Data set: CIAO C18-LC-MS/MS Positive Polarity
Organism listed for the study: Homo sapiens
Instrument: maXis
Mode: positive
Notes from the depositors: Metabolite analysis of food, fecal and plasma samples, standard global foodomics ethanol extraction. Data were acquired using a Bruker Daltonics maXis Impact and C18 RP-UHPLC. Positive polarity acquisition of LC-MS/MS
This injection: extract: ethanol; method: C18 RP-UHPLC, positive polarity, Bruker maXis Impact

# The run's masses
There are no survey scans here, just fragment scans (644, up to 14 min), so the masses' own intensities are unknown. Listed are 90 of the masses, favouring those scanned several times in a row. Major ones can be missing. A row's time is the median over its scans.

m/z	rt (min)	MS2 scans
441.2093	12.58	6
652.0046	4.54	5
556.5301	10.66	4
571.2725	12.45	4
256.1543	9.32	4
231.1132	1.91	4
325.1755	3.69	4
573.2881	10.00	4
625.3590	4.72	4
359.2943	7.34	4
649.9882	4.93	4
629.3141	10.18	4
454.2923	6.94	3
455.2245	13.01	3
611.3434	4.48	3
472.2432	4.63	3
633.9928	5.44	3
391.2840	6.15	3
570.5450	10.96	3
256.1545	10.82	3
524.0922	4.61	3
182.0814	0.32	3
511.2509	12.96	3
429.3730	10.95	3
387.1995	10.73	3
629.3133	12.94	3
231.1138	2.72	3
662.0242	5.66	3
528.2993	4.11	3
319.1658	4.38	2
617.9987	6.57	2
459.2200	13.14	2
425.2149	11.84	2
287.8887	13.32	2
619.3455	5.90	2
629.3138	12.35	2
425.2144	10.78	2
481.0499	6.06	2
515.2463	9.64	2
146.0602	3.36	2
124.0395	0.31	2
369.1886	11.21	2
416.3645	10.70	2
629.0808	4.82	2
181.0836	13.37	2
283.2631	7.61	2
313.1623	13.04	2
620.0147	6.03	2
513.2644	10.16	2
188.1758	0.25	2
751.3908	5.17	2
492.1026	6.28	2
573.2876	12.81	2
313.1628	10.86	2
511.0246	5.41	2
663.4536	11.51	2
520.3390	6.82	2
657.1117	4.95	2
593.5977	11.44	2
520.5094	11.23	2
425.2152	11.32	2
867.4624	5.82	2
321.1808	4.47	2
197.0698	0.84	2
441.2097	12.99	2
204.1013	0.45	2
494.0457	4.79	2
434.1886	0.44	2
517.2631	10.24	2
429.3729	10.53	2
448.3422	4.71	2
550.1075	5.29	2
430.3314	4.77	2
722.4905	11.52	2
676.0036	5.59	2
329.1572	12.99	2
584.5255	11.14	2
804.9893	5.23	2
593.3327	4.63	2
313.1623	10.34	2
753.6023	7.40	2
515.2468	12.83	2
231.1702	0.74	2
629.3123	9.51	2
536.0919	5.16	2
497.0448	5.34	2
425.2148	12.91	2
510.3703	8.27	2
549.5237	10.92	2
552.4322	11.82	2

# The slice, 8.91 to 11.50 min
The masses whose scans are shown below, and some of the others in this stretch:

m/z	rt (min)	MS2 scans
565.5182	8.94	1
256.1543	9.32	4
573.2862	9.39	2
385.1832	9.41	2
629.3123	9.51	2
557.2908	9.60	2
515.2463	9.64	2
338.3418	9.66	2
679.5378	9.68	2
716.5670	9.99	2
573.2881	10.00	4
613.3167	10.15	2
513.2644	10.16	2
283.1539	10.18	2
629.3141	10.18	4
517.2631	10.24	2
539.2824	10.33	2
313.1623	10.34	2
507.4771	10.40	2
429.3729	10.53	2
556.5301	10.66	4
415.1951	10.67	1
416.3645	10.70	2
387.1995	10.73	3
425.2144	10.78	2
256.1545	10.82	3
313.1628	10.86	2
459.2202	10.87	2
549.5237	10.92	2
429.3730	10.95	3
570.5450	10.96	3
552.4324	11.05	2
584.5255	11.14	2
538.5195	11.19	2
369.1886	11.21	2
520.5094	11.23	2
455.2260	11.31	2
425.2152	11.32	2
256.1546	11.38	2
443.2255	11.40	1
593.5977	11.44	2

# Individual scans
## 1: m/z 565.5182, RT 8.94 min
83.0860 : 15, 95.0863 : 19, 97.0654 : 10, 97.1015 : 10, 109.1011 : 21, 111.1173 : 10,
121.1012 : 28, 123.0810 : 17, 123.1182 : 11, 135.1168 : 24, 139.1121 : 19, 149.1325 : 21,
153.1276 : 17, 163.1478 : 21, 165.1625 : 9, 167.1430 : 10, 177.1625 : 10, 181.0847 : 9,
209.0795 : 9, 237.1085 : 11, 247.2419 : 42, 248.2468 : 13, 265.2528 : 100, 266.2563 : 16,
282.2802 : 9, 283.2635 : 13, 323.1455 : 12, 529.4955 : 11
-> Ion formula C36H69O4+; adduct and structure open. (p = 1.00).
Peak formulas, by exact mass: 83.0860 = C6H11+; 95.0863 = C7H11+; 97.0654 = C6H9O+; 97.1015 = C7H13+; 109.1011 = C8H13+; 111.1173 = C8H15+; 121.1012 = C9H13+; 135.1168 = C10H15+; 139.1121 = C9H15O+; 149.1325 = C11H17+; 153.1276 = C10H17O+; 163.1478 = C12H19+; 167.1430 = C11H19O+; 247.2419 = C18H31+; 265.2528 = C18H33O+; 283.2635 = C18H35O2+

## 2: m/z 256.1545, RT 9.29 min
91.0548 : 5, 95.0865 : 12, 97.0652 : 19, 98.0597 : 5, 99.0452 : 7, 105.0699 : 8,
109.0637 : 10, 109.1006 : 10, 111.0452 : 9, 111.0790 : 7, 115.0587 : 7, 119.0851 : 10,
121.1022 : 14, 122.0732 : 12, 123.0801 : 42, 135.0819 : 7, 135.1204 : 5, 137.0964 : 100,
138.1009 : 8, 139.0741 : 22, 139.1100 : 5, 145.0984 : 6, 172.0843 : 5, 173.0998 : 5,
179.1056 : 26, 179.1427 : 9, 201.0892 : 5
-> Ion formula probably C13H22NO4+. This scan alone may not settle the call. (p = 0.89).
Peak formulas, by exact mass: 91.0548 = C7H7+ (loss of C6H15NO4); 95.0865 = C7H11+ (loss of C6H11NO4); 97.0652 = C6H9O+ (loss of C7H13NO3); 98.0597 = C5H8NO+ (loss of C8H14O3); 105.0699 = C8H9+ (loss of C5H13NO4); 109.1006 = C8H13+ (loss of C5H9NO4); 111.0452 = C6H7O2+ (loss of C7H15NO2); 119.0851 = C9H11+ (loss of C4H11NO4); 121.1022 = C9H13+ (loss of C4H9NO4); 122.0732 = C8H10O+•; 137.0964 = C9H13O+ (loss of C4H9NO3); 179.1427 = C12H19O+ (loss of CH3NO3)

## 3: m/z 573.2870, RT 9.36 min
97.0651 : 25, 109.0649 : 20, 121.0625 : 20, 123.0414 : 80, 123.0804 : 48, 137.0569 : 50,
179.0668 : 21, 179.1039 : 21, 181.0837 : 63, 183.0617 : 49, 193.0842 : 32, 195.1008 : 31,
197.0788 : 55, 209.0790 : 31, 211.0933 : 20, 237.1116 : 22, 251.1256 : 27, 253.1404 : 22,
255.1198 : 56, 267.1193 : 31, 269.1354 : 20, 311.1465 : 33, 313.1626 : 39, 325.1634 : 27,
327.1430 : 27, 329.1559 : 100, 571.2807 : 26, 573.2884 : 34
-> Fragments with one fitting formula: 109.0649 C7H9O+, 97.0651 C6H9O+. Formula: undetermined. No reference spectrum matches.

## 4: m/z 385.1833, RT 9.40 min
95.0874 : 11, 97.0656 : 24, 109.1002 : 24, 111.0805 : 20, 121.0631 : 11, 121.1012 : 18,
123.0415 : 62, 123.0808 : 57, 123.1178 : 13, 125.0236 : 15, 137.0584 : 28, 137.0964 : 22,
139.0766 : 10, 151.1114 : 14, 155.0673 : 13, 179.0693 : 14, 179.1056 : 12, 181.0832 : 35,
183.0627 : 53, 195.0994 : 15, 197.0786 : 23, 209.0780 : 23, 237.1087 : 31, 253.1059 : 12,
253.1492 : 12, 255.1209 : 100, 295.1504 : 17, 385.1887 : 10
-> Fragments with one fitting formula: 137.0964 C9H13O+, 125.0236 C6H5O3+, 121.1012 C9H13+, 111.0805 C7H11O+, 97.0656 C6H9O+. Formula: undetermined. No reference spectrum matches.

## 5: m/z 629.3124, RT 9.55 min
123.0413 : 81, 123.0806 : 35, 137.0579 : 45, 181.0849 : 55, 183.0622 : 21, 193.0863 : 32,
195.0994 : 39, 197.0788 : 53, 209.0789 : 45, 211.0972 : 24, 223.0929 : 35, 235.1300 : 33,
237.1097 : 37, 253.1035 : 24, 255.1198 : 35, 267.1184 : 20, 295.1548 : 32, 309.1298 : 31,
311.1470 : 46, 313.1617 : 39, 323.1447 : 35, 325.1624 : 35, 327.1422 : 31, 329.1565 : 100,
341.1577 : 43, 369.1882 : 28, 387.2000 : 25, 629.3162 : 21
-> Formula: undetermined. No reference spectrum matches.

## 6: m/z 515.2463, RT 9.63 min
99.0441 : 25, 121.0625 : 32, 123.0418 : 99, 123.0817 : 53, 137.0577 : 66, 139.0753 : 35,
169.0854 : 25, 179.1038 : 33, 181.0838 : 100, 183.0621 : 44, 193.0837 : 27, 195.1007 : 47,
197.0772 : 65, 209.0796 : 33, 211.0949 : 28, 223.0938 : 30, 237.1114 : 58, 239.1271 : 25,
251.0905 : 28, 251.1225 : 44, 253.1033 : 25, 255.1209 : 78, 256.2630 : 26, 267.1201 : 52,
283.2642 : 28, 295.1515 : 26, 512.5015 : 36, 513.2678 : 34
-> Ion formula probably C23H40NaO11+. This scan alone may not settle the call. (p = 0.71).
Peak formulas, by exact mass: 99.0441 = C5H7O2+; 121.0625 = C6H10NaO+; 139.0753 = C8H11O2+; 169.0854 = C9H13O3+; 179.1038 = C9H16NaO2+; 183.0621 = C7H12NaO4+; 193.0837 = C9H14NaO3+; 211.0949 = C9H16NaO4+; 223.0938 = C10H16NaO4+; 239.1271 = C13H19O4+; 251.0905 = C13H15O5+; 267.1201 = C12H20NaO5+; 283.2642 = C18H35O2+; 295.1515 = C14H24NaO5+

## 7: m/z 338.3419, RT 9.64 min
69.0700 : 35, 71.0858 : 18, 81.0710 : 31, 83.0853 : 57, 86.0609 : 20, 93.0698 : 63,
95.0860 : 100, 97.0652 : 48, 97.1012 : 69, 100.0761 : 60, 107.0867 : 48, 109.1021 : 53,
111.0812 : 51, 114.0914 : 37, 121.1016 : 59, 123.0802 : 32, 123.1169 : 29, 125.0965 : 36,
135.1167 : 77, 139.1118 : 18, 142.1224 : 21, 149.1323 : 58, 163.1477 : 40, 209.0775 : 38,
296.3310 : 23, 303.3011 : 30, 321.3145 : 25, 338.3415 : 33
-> Ion C22H44NO+, likely [M+H]+ of C22H43NO; structure open. (p = 0.94).
Peak formulas, by exact mass: 69.0700 = C5H9+; 71.0858 = C5H11+; 83.0853 = C6H11+; 86.0609 = C4H8NO+; 93.0698 = C7H9+; 95.0860 = C7H11+; 97.0652 = C6H9O+; 97.1012 = C7H13+; 100.0761 = C5H10NO+; 109.1021 = C8H13+; 111.0812 = C7H11O+; 114.0914 = C6H12NO+; 121.1016 = C9H13+; 123.1169 = C9H15+; 125.0965 = C8H13O+; 135.1167 = C10H15+; 139.1118 = C9H15O+ (loss of C13H29N); 142.1224 = C8H16NO+ (loss of C14H28); 149.1323 = C11H17+; 163.1477 = C12H19+; 296.3310 = C20H42N+ (loss of C2H2O); 321.3145 = C22H41O+ (loss of NH3); 338.3415 = C22H44NO+ (precursor)

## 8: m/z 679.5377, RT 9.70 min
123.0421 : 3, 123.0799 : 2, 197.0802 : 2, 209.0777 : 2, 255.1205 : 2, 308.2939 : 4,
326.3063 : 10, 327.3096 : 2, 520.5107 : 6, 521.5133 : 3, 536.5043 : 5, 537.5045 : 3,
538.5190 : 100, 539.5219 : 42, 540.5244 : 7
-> Lipid PE-Cer 34:0;O3 (C36H75N2O7P, [M+H]+); chains and positions are not fixed. (p = 0.94).
Peak formulas, by exact mass: 308.2939 = C20H38NO+; 326.3063 = C20H40NO2+; 520.5107 = C34H66NO2+; 536.5043 = C34H66NO3+; 538.5190 = C34H68NO3+ (loss of C2H8NO4P)

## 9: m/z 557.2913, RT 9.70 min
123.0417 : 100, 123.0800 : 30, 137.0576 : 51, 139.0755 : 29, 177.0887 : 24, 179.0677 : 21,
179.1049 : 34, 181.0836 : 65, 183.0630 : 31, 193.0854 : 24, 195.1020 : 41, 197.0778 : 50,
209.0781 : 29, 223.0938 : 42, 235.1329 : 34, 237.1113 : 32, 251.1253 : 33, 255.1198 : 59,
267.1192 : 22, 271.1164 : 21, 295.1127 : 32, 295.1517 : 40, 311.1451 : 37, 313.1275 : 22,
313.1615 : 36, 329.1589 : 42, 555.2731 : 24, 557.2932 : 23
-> Formula: undetermined. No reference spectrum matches.

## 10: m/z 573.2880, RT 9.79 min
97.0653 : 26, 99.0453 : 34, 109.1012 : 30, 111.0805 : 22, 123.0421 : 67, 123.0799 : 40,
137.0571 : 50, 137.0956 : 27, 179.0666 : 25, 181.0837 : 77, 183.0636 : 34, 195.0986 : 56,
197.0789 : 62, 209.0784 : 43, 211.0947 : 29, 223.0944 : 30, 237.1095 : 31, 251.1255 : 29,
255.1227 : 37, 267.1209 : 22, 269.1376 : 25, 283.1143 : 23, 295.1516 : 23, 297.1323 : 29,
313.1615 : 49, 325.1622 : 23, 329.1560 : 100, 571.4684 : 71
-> Fragments with one fitting formula: 111.0805 C7H11O+, 109.1012 C8H13+, 97.0653 C6H9O+. Formula: undetermined. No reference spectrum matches.

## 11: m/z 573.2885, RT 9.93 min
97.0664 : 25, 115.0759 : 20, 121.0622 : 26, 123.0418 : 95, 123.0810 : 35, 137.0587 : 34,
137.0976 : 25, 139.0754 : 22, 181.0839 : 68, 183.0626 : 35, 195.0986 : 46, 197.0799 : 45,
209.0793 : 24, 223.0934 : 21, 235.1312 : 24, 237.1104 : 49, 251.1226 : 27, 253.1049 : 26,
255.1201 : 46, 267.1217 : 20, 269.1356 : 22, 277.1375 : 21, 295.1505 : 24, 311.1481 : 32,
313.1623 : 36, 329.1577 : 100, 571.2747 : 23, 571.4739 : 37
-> Fragments with one fitting formula: 115.0759 C6H11O2+. Formula: undetermined. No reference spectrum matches.

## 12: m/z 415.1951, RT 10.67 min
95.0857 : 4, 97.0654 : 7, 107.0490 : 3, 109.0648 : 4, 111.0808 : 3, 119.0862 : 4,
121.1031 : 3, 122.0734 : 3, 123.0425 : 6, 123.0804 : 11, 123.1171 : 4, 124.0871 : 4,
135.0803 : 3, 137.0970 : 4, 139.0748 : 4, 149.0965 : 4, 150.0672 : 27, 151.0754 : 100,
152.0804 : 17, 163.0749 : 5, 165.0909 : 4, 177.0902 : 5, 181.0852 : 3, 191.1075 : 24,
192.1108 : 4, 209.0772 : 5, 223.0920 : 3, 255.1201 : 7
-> Fragments with one fitting formula: 97.0654 C6H9O+. Formula: undetermined. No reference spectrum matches.

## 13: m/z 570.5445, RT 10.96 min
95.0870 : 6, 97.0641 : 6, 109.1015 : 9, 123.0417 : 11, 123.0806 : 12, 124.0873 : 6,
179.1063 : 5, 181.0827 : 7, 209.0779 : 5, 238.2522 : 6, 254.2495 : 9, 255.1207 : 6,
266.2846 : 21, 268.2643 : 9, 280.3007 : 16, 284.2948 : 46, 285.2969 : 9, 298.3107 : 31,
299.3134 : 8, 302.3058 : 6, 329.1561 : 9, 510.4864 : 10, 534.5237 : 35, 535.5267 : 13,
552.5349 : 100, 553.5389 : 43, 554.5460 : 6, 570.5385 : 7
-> Lipid Cer 35:0;O3 (C35H71NO4, [M+H]+); chains and positions are not fixed. (p = 0.94).
Peak formulas, by exact mass: 97.0641 = C6H9O+; 109.1015 = C8H13+; 179.1063 = C11H15O2+; 238.2522 = C16H32N+; 266.2846 = C18H36N+; 268.2643 = C17H34NO+; 280.3007 = C19H38N+; 284.2948 = C18H38NO+; 298.3107 = C19H40NO+; 302.3058 = C18H40NO2+; 510.4864 = C32H64NO3+ (loss of C3H8O); 534.5237 = C35H68NO2+ (loss of 2 H2O); 552.5349 = C35H70NO3+ (loss of H2O)

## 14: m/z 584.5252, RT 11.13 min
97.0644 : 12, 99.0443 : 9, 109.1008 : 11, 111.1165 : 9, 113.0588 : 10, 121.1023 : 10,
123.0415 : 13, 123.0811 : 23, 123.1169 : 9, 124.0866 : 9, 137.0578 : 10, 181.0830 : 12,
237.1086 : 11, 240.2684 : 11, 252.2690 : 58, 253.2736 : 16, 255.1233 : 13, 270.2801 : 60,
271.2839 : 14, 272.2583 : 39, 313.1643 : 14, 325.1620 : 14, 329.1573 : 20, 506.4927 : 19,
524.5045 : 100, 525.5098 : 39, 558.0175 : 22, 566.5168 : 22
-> Ion formula C35H70NO5+; adduct and structure open. (p = 0.93).
Peak formulas, by exact mass: 97.0644 = C6H9O+; 99.0443 = C5H7O2+; 109.1008 = C8H13+; 111.1165 = C8H15+; 113.0588 = C6H9O2+; 121.1023 = C9H13+; 123.1169 = C9H15+; 240.2684 = C16H34N+; 252.2690 = C17H34N+; 270.2801 = C17H36NO+; 272.2583 = C16H34NO2+; 506.4927 = C33H64NO2+ (loss of C2H6O3); 524.5045 = C33H66NO3+ (loss of C2H4O2); 566.5168 = C35H68NO4+ (loss of H2O)

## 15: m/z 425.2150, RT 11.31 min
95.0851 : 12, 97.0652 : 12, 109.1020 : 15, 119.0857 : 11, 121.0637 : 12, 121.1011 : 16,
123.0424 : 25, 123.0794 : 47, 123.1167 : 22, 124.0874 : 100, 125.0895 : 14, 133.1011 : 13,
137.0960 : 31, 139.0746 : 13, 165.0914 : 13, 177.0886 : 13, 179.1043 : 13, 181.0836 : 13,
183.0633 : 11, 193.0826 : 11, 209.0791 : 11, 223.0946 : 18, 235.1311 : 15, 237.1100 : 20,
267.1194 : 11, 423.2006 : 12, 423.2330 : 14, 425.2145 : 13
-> Ion C20H34NaO8+, likely [M+Na]+ of C20H34O8; structure open. This scan alone may not settle the call. (p = 0.81).
Peak formulas, by exact mass: 95.0851 = C7H11+; 97.0652 = C6H9O+; 109.1020 = C8H13+; 119.0857 = C9H11+; 121.1011 = C9H13+; 123.1167 = C9H15+; 133.1011 = C10H13+; 137.0960 = C9H13O+; 139.0746 = C8H11O2+; 165.0914 = C10H13O2+; 177.0886 = C9H14NaO2+; 179.1043 = C9H16NaO2+; 183.0633 = C7H12NaO4+; 223.0946 = C10H16NaO4+; 235.1311 = C12H20NaO3+ (loss of C8H14O5); 267.1194 = C12H20NaO5+ (loss of C8H14O3); 425.2145 = C20H34NaO8+ (precursor)

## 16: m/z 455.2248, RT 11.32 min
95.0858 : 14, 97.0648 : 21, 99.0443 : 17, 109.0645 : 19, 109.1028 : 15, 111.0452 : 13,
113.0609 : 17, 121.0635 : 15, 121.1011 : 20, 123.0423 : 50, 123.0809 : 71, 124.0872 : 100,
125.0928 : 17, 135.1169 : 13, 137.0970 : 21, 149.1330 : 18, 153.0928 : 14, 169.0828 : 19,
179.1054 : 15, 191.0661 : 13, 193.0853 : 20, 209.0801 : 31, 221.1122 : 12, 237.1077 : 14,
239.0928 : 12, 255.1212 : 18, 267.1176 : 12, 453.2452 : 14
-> Fragments with one fitting formula: 149.1330 C11H17+, 135.1169 C10H15+, 124.0872 C6H10N3+, 121.1011 C9H13+, 99.0443 C5H7O2+, 97.0648 C6H9O+, 95.0858 C7H11+. Formula: undetermined. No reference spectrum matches.

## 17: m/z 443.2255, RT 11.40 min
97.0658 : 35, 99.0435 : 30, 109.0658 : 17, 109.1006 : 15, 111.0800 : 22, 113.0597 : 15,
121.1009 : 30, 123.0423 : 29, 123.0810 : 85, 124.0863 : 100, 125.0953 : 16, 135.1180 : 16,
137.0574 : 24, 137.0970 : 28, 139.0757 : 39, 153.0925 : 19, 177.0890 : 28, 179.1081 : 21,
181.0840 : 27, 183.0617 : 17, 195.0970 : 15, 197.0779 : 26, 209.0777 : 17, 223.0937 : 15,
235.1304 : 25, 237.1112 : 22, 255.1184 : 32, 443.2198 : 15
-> Fragments with one fitting formula: 137.0970 C9H13O+, 124.0863 C6H10N3+, 121.1009 C9H13+, 113.0597 C6H9O2+, 109.1006 C8H13+. Formula: undetermined. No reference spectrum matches.

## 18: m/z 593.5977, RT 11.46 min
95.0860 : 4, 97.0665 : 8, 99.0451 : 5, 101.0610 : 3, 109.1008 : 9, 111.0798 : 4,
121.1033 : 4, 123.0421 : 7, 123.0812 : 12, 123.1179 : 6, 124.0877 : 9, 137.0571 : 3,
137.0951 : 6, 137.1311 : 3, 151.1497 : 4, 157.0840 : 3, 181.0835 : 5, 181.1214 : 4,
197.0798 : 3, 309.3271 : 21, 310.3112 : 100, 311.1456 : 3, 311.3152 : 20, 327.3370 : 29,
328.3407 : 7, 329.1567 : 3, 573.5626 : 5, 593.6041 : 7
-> Tentatively CCCCCCCCCCCCCCCCCC(=O)NCCNC(=O)CCCCCCCCCCCCCCCCC or a related isomer (C38H76N2O2, [M+H]+). (p = 0.67).
Peak formulas, by exact mass: 99.0451 = C5H7O2+; 109.1008 = C8H13+; 123.1179 = C9H15+; 309.3271 = C20H41N2+; 310.3112 = C20H40NO+; 327.3370 = C20H43N2O+; 593.6041 = C38H77N2O2+ (precursor)

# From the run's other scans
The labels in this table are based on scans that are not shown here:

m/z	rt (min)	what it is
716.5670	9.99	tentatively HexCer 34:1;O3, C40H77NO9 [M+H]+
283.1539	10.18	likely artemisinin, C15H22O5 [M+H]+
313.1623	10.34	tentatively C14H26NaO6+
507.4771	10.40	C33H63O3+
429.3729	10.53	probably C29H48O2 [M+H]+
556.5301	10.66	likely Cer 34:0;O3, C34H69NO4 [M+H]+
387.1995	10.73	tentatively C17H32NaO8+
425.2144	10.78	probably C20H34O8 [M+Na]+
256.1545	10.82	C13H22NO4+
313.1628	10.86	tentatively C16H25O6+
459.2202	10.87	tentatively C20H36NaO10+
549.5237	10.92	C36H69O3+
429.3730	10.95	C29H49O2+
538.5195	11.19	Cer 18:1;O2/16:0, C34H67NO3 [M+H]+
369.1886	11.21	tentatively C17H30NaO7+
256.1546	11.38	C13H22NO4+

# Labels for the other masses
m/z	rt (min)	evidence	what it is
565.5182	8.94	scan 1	C36H69O4+
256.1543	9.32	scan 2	tentatively C13H22NO4+
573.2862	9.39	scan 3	not assigned
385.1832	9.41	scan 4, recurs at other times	not assigned (perhaps background, or a peak's tail)
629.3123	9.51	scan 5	not assigned
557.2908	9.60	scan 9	not assigned
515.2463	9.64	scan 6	tentatively C23H40NaO11+
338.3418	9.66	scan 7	probably C22H43NO [M+H]+
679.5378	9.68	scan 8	PE-Cer 34:0;O3, C36H75N2O7P [M+H]+
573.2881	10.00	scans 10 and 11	not assigned
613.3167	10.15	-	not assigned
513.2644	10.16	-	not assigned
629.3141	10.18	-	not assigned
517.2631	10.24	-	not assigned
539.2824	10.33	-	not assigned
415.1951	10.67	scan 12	not assigned
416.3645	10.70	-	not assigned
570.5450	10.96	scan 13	Cer 35:0;O3, C35H71NO4 [M+H]+
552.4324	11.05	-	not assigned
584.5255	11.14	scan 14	C35H70NO5+
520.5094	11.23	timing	probably [M+H-H2O]+ of the molecule that gives 538.5195 (Cer 18:1;O2/16:0)
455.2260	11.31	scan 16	not assigned
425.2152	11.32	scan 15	probably C20H34O8 [M+Na]+
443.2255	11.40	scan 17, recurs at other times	not assigned (perhaps background, or a peak's tail)
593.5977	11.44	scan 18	tentatively CCCCCCCCCCCCCCCCCC(=O)NCCNC(=O)CCCCCCCCCCCCCCCCC or an isomer, C38H76N2O2 [M+H]+, usually a lab contaminant

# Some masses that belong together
- At 11.19 min, 2 masses probably come from one molecule, Cer 18:1;O2/16:0 (C34H67NO3): 538.5195 [M+H]+ and 520.5094 [M+H-H2O]+.